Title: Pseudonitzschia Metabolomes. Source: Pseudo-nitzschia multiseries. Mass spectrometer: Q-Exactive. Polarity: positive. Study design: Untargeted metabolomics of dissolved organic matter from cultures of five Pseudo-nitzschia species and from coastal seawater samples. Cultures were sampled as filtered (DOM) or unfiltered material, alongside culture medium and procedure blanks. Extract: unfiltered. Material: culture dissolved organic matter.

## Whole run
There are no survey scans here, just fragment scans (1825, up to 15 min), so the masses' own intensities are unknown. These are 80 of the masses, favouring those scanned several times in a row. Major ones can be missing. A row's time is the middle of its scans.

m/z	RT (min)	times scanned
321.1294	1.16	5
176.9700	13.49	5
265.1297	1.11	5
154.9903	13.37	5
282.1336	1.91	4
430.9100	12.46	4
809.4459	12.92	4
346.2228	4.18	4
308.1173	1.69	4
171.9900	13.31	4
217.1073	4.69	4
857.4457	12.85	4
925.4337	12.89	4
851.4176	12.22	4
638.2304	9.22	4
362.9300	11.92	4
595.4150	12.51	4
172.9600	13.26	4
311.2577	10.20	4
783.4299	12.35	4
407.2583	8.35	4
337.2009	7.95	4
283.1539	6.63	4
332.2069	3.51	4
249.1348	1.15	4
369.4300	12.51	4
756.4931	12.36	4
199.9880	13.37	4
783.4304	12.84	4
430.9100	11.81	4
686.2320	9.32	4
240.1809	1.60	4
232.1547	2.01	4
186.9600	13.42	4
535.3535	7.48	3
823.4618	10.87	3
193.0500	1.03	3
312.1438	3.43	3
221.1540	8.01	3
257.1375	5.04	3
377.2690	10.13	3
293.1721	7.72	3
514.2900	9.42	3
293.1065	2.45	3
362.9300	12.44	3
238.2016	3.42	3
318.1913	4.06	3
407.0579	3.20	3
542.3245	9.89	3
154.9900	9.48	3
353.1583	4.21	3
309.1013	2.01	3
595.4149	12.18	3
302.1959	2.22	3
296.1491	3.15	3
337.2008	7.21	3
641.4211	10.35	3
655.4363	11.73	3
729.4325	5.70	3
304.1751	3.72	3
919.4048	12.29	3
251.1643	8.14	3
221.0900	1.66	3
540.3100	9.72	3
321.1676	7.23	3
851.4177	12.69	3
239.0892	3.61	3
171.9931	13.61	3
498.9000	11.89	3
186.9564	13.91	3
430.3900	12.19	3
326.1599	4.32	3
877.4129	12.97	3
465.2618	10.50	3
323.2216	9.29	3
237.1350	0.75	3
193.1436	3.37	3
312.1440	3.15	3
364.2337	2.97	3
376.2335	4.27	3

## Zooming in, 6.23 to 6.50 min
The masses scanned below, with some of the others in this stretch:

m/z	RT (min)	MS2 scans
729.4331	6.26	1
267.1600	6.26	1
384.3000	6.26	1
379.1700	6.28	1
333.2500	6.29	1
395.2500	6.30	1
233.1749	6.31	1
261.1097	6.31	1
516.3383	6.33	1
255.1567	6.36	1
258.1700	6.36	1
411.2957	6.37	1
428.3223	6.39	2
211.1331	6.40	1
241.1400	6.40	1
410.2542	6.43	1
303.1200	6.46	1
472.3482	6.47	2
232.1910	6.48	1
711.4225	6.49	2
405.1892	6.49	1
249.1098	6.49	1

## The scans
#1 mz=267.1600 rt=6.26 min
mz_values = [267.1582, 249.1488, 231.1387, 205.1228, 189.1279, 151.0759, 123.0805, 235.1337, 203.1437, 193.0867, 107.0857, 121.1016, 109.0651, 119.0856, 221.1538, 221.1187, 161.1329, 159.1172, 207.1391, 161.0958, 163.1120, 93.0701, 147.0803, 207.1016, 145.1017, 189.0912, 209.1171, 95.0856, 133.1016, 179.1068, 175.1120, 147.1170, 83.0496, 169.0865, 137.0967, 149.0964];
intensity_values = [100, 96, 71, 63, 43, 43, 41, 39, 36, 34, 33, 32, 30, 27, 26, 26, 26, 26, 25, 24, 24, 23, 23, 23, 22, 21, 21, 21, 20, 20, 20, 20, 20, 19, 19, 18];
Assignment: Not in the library, but it fragments like Damsin (C=C1C(=O)OC2C1CCC(C)C1CCC(=O)C12C) offset by +18.0106 = +H2O. That gives C15H23O4+. The formula is firmer than the structure.
Fragment ions:
- 267.1582 = C15H23O4+ (precursor)
- 249.1488 = C15H21O3+
- 231.1387 = C15H19O2+
- 221.1538 = C14H21O2+
- 209.1171 = C12H17O3+
- 207.1391 = C13H19O2+
- 207.1016 = C12H15O3+
- 205.1228 = C13H17O2+
- 203.1437 = C14H19O+
- 193.0867 = C11H13O3+
- 189.1279 = C13H17O+
- 189.0912 = C12H13O2+
- 179.1068 = C11H15O2+
- 175.1120 = C12H15O+
- 163.1120 = C11H15O+
- 161.1329 = C12H17+
- 161.0958 = C11H13O+
- 159.1172 = C12H15+
- 151.0759 = C9H11O2+
- 149.0964 = C10H13O+
- 147.1170 = C11H15+
- 147.0803 = C10H11O+
- 145.1017 = C11H13+
- 137.0967 = C9H13O+
- 133.1016 = C10H13+
- 123.0805 = C8H11O+
- 121.1016 = C9H13+
- 119.0856 = C9H11+
- 109.0651 = C7H9O+
- 107.0857 = C8H11+
- 95.0856 = C7H11+
- 93.0701 = C7H9+

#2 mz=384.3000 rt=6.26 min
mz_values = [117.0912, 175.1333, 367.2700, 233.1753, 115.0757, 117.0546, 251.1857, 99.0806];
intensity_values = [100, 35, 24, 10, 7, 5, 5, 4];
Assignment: Fragments with one fitting formula: 117.0912 C6H13O2+, 115.0757 C6H11O2+.

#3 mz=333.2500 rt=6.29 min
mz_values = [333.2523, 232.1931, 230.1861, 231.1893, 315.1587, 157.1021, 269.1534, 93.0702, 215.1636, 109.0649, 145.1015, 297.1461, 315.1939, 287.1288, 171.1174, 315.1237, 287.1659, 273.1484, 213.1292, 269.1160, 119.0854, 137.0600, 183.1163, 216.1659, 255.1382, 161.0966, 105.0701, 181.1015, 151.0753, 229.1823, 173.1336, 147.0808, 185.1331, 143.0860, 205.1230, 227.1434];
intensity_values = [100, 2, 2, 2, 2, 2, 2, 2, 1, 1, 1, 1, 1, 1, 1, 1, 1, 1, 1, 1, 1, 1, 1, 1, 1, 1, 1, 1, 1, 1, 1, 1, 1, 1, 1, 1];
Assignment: Fragments with one fitting formula: 119.0854 C9H11+, 109.0649 C7H9O+, 105.0701 C8H9+, 93.0702 C7H9+.

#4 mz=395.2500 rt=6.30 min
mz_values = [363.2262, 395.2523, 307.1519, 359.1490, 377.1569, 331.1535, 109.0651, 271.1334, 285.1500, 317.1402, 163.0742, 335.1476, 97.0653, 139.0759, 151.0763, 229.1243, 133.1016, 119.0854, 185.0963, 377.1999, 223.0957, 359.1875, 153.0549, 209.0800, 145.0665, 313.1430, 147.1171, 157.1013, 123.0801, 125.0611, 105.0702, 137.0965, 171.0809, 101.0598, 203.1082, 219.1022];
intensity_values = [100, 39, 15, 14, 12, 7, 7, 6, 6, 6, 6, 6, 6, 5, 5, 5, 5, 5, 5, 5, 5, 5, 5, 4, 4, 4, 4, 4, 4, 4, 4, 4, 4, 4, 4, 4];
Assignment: Fragments with one fitting formula: 139.0759 C8H11O2+, 133.1016 C10H13+, 119.0854 C9H11+, 109.0651 C7H9O+, 97.0653 C6H9O+.

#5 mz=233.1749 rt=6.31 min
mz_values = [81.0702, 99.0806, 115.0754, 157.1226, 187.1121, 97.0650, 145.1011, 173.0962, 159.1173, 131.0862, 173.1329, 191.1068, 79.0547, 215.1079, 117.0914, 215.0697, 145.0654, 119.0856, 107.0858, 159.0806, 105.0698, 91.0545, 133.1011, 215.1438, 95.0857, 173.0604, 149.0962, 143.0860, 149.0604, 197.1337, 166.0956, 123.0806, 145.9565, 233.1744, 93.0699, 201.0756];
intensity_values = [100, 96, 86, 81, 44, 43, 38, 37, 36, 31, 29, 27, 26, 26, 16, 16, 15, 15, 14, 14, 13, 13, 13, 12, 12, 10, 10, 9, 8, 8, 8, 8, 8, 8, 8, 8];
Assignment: Composition C12H25O4+; not identified further.
Fragment ions:
- 233.1744 = C12H25O4+ (precursor)
- 157.1226 = C9H17O2+
- 149.0962 = C10H13O+
- 145.1011 = C11H13+
- 133.1011 = C10H13+
- 131.0862 = C10H11+
- 123.0806 = C8H11O+
- 119.0856 = C9H11+
- 117.0914 = C6H13O2+
- 115.0754 = C6H11O2+
- 107.0858 = C8H11+
- 105.0698 = C8H9+
- 99.0806 = C6H11O+
- 97.0650 = C6H9O+
- 95.0857 = C7H11+
- 93.0699 = C7H9+
- 91.0545 = C7H7+
- 81.0702 = C6H9+
- 79.0547 = C6H7+

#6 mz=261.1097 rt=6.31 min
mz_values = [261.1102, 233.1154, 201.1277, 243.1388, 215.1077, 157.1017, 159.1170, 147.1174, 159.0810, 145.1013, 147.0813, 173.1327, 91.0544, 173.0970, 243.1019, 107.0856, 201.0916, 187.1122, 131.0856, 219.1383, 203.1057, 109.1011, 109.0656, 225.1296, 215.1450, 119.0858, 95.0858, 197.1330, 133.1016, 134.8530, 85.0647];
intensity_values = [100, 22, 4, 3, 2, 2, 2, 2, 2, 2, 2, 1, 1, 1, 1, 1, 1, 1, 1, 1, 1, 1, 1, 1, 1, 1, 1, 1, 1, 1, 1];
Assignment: Ion formula probably C13H18NaO4+. A better scan would help confirm this.
Fragment ions:
- 261.1102 = C13H18NaO4+ (precursor)
- 233.1154 = C12H18NaO3+
- 201.0916 = C13H13O2+
- 187.1122 = C13H15O+
- 173.0970 = C12H13O+
- 159.1170 = C12H15+
- 159.0810 = C11H11O+
- 157.1017 = C12H13+
- 147.1174 = C11H15+
- 147.0813 = C10H11O+
- 145.1013 = C11H13+
- 131.0856 = C10H11+
- 119.0858 = C9H11+
- 109.1011 = C8H13+
- 109.0656 = C7H9O+
- 107.0856 = C8H11+
- 95.0858 = C7H11+
- 91.0544 = C7H7+

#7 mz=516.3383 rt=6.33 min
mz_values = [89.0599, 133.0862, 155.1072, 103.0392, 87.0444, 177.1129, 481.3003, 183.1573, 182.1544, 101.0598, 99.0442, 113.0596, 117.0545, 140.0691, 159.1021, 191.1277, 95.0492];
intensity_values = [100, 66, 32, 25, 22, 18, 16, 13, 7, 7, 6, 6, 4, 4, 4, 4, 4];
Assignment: C23H50NO11+; most likely C23H46O11 as [M+NH4]+. No structure assigned. A better scan would help confirm this.
Structure candidates for C23H46O11 [M+NH4]+, most likely first:
- 0.20 C=CCOCCOCCOCCOCCOCCOCCOCCOCCOCCOCCO
- 0.80 not listed
Fragment ions:
- 481.3003 = C23H45O10+
- 182.1544 = C11H20NO+
- 177.1129 = C8H17O4+
- 155.1072 = C9H15O2+
- 133.0862 = C6H13O3+
- 113.0596 = C6H9O2+
- 103.0392 = C4H7O3+
- 101.0598 = C5H9O2+
- 99.0442 = C5H7O2+
- 89.0599 = C4H9O2+
- 87.0444 = C4H7O2+

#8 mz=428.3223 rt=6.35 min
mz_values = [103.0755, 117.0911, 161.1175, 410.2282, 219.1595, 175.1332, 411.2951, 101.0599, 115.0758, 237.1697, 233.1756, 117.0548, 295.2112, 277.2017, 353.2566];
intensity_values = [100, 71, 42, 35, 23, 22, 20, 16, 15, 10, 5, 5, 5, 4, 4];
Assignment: C20H46NO8+; most likely C20H42O8 as [M+NH4]+. No structure assigned.
Fragment ions:
- 411.2951 = C20H43O8+
- 295.2112 = C14H31O6+
- 237.1697 = C11H25O5+
- 233.1756 = C12H25O4+
- 219.1595 = C11H23O4+
- 175.1332 = C9H19O3+
- 161.1175 = C8H17O3+
- 117.0911 = C6H13O2+
- 117.0548 = C5H9O3+
- 115.0758 = C6H11O2+
- 103.0755 = C5H11O2+
- 101.0599 = C5H9O2+

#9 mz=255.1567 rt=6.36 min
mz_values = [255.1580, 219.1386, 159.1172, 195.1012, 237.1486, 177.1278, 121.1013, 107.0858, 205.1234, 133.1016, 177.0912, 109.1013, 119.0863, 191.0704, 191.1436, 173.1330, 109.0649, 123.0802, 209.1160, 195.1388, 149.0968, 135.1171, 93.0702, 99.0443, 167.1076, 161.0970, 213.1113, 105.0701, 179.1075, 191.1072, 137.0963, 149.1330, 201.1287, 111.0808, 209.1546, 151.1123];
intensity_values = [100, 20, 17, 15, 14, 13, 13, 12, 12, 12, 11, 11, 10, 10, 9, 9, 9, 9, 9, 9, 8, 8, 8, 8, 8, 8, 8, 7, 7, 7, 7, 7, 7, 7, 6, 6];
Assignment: Composition C12H24NaO4+; not identified further. Another ion of the same compound would help confirm this.
Fragment ions:
- 255.1580 = C12H24NaO4+ (precursor)
- 209.1160 = C10H18NaO3+
- 195.1388 = C12H19O2+
- 177.1278 = C12H17O+
- 167.1076 = C10H15O2+
- 159.1172 = C12H15+
- 151.1123 = C10H15O+
- 149.1330 = C11H17+
- 149.0968 = C10H13O+
- 137.0963 = C9H13O+
- 135.1171 = C10H15+
- 133.1016 = C10H13+
- 123.0802 = C8H11O+
- 121.1013 = C9H13+
- 119.0863 = C9H11+
- 111.0808 = C7H11O+
- 109.1013 = C8H13+
- 109.0649 = C7H9O+
- 107.0858 = C8H11+
- 105.0701 = C8H9+
- 99.0443 = C5H7O2+
- 93.0702 = C7H9+

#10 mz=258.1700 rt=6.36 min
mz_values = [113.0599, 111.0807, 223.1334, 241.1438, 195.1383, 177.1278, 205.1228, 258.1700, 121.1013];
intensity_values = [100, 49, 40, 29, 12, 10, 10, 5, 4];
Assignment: Composition C13H24NO4+; not identified further.
Fragment ions:
- 258.1700 = C13H24NO4+ (precursor)
- 241.1438 = C13H21O4+
- 223.1334 = C13H19O3+
- 205.1228 = C13H17O2+
- 195.1383 = C12H19O2+
- 177.1278 = C12H17O+
- 121.1013 = C9H13+
- 113.0599 = C6H9O2+
- 111.0807 = C7H11O+

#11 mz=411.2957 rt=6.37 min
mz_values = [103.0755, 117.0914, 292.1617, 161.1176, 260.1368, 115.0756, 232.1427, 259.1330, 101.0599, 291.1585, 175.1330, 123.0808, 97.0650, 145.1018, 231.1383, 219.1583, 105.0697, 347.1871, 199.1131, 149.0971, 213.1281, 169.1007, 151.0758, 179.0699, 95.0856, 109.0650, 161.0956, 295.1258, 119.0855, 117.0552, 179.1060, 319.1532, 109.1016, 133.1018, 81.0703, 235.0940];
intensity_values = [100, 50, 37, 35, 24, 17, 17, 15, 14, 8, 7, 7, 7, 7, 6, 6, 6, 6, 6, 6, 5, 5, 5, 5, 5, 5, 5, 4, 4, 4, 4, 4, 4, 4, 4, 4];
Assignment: Appears at about the same time as scan 8, and together they fit one molecule, C20H42O8, as [M+NH4]+ there and [M+H]+ here. So this ion is probably C20H43O8+.
Fragment ions:
- 213.1281 = C15H17O+
- 179.1060 = C11H15O2+
- 179.0699 = C10H11O3+
- 175.1330 = C9H19O3+
- 169.1007 = C13H13+
- 161.1176 = C8H17O3+
- 161.0956 = C11H13O+
- 151.0758 = C9H11O2+
- 149.0971 = C10H13O+
- 145.1018 = C11H13+
- 133.1018 = C10H13+
- 123.0808 = C8H11O+
- 119.0855 = C9H11+
- 117.0914 = C6H13O2+
- 117.0552 = C5H9O3+
- 115.0756 = C6H11O2+
- 109.1016 = C8H13+
- 109.0650 = C7H9O+
- 105.0697 = C8H9+
- 103.0755 = C5H11O2+
- 101.0599 = C5H9O2+
- 97.0650 = C6H9O+
- 95.0856 = C7H11+
- 81.0703 = C6H9+

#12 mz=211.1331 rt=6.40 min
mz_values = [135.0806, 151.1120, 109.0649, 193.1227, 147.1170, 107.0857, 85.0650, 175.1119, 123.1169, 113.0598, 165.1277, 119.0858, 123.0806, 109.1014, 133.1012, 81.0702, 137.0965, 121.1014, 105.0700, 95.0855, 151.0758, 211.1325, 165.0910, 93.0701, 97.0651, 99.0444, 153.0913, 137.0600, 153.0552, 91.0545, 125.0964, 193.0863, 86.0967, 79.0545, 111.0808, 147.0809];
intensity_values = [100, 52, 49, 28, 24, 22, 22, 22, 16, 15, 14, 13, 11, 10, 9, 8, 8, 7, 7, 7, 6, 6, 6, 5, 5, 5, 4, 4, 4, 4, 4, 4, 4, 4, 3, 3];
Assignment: C12H19O3+; most likely C12H18O3 as [M+H]+. No structure assigned.
Fragment ions:
- 211.1325 = C12H19O3+ (precursor)
- 193.1227 = C12H17O2+
- 175.1119 = C12H15O+
- 165.1277 = C11H17O+
- 165.0910 = C10H13O2+
- 153.0913 = C9H13O2+
- 153.0552 = C8H9O3+
- 151.1120 = C10H15O+
- 151.0758 = C9H11O2+
- 147.1170 = C11H15+
- 137.0965 = C9H13O+
- 137.0600 = C8H9O2+
- 135.0806 = C9H11O+
- 133.1012 = C10H13+
- 123.1169 = C9H15+
- 123.0806 = C8H11O+
- 121.1014 = C9H13+
- 119.0858 = C9H11+
- 113.0598 = C6H9O2+
- 109.1014 = C8H13+
- 109.0649 = C7H9O+
- 107.0857 = C8H11+
- 105.0700 = C8H9+
- 99.0444 = C5H7O2+
- 97.0651 = C6H9O+
- 95.0855 = C7H11+
- 93.0701 = C7H9+
- 91.0545 = C7H7+
- 85.0650 = C5H9O+
- 81.0702 = C6H9+

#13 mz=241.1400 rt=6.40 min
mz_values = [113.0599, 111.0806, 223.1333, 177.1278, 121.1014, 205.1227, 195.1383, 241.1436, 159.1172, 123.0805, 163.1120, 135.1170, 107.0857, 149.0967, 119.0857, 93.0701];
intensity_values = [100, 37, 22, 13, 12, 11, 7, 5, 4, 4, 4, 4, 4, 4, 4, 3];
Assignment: Formula candidates: C8H21N2O6+ 0.12.

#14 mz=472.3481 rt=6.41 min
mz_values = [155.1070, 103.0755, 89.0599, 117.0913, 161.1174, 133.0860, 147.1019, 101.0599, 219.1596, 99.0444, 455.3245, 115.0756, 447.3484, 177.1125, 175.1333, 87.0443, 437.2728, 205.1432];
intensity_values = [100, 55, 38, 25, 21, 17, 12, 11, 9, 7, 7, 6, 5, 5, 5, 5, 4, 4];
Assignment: C22H50NO9+; most likely C22H46O9 as [M+NH4]+. No structure assigned.
Fragment ions:
- 219.1596 = C11H23O4+
- 177.1125 = C8H17O4+
- 175.1333 = C9H19O3+
- 161.1174 = C8H17O3+
- 155.1070 = C9H15O2+
- 147.1019 = C7H15O3+
- 133.0860 = C6H13O3+
- 117.0913 = C6H13O2+
- 115.0756 = C6H11O2+
- 103.0755 = C5H11O2+
- 101.0599 = C5H9O2+
- 99.0444 = C5H7O2+
- 89.0599 = C4H9O2+
- 87.0443 = C4H7O2+

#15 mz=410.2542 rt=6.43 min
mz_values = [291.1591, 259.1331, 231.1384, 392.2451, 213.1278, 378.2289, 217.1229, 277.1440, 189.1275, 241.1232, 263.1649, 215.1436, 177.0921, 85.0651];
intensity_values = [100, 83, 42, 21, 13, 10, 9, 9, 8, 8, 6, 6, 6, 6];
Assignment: Composition C22H36NO6+; not identified further.
Fragment ions:
- 392.2451 = C22H34NO5+
- 378.2289 = C21H32NO5+
- 291.1591 = C17H23O4+
- 277.1440 = C16H21O4+
- 263.1649 = C16H23O3+
- 231.1384 = C15H19O2+
- 217.1229 = C14H17O2+
- 215.1436 = C15H19O+
- 213.1278 = C15H17O+
- 189.1275 = C13H17O+
- 177.0921 = C11H13O2+
- 85.0651 = C5H9O+

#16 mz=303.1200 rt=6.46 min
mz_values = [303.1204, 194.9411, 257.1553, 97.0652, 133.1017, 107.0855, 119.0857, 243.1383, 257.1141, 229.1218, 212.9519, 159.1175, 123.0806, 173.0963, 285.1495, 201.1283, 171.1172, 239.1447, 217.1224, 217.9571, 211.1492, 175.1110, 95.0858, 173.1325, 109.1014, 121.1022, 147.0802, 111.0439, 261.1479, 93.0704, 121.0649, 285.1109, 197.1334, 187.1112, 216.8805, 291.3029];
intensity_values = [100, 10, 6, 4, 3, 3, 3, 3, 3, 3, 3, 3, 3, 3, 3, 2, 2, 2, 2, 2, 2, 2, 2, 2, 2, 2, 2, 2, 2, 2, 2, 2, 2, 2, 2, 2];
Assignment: Ion formula probably C15H20NaO5+.
Fragment ions:
- 303.1204 = C15H20NaO5+ (precursor)
- 285.1109 = C15H18NaO4+
- 229.1218 = C15H17O2+
- 217.1224 = C14H17O2+
- 201.1283 = C14H17O+
- 187.1112 = C13H15O+
- 173.1325 = C13H17+
- 173.0963 = C12H13O+
- 171.1172 = C13H15+
- 159.1175 = C12H15+
- 147.0802 = C10H11O+
- 133.1017 = C10H13+
- 123.0806 = C8H11O+
- 121.1022 = C9H13+
- 121.0649 = C8H9O+
- 119.0857 = C9H11+
- 111.0439 = C6H7O2+
- 109.1014 = C8H13+
- 107.0855 = C8H11+
- 97.0652 = C6H9O+
- 95.0858 = C7H11+
- 93.0704 = C7H9+

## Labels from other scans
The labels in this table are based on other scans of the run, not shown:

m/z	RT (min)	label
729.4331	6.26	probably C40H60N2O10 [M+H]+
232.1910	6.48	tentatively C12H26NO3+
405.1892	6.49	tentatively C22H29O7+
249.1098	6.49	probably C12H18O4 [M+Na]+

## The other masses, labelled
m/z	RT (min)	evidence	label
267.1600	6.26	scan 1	C15H23O4+
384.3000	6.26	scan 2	unassigned
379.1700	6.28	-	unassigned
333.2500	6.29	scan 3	unassigned
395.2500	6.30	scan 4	unassigned
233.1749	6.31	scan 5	C12H25O4+
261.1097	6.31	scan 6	tentatively C13H18NaO4+
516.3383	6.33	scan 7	probably C23H46O11 [M+NH4]+
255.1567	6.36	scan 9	probably C12H24NaO4+
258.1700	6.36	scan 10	C13H24NO4+
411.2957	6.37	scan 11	probably C20H42O8 [M+H]+
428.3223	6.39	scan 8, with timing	probably [M+NH4]+ of the molecule that gives 411.2957 (C20H42O8)
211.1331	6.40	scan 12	probably C12H18O3 [M+H]+
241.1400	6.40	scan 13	unassigned
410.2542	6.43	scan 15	C22H36NO6+
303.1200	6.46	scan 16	tentatively C15H20NaO5+
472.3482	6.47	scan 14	probably C22H46O9 [M+NH4]+
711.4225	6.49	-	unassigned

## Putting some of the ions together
- At 6.37 min, 2 masses probably come from one molecule, C20H42O8: 411.2957 [M+H]+ and 428.3223 [M+NH4]+.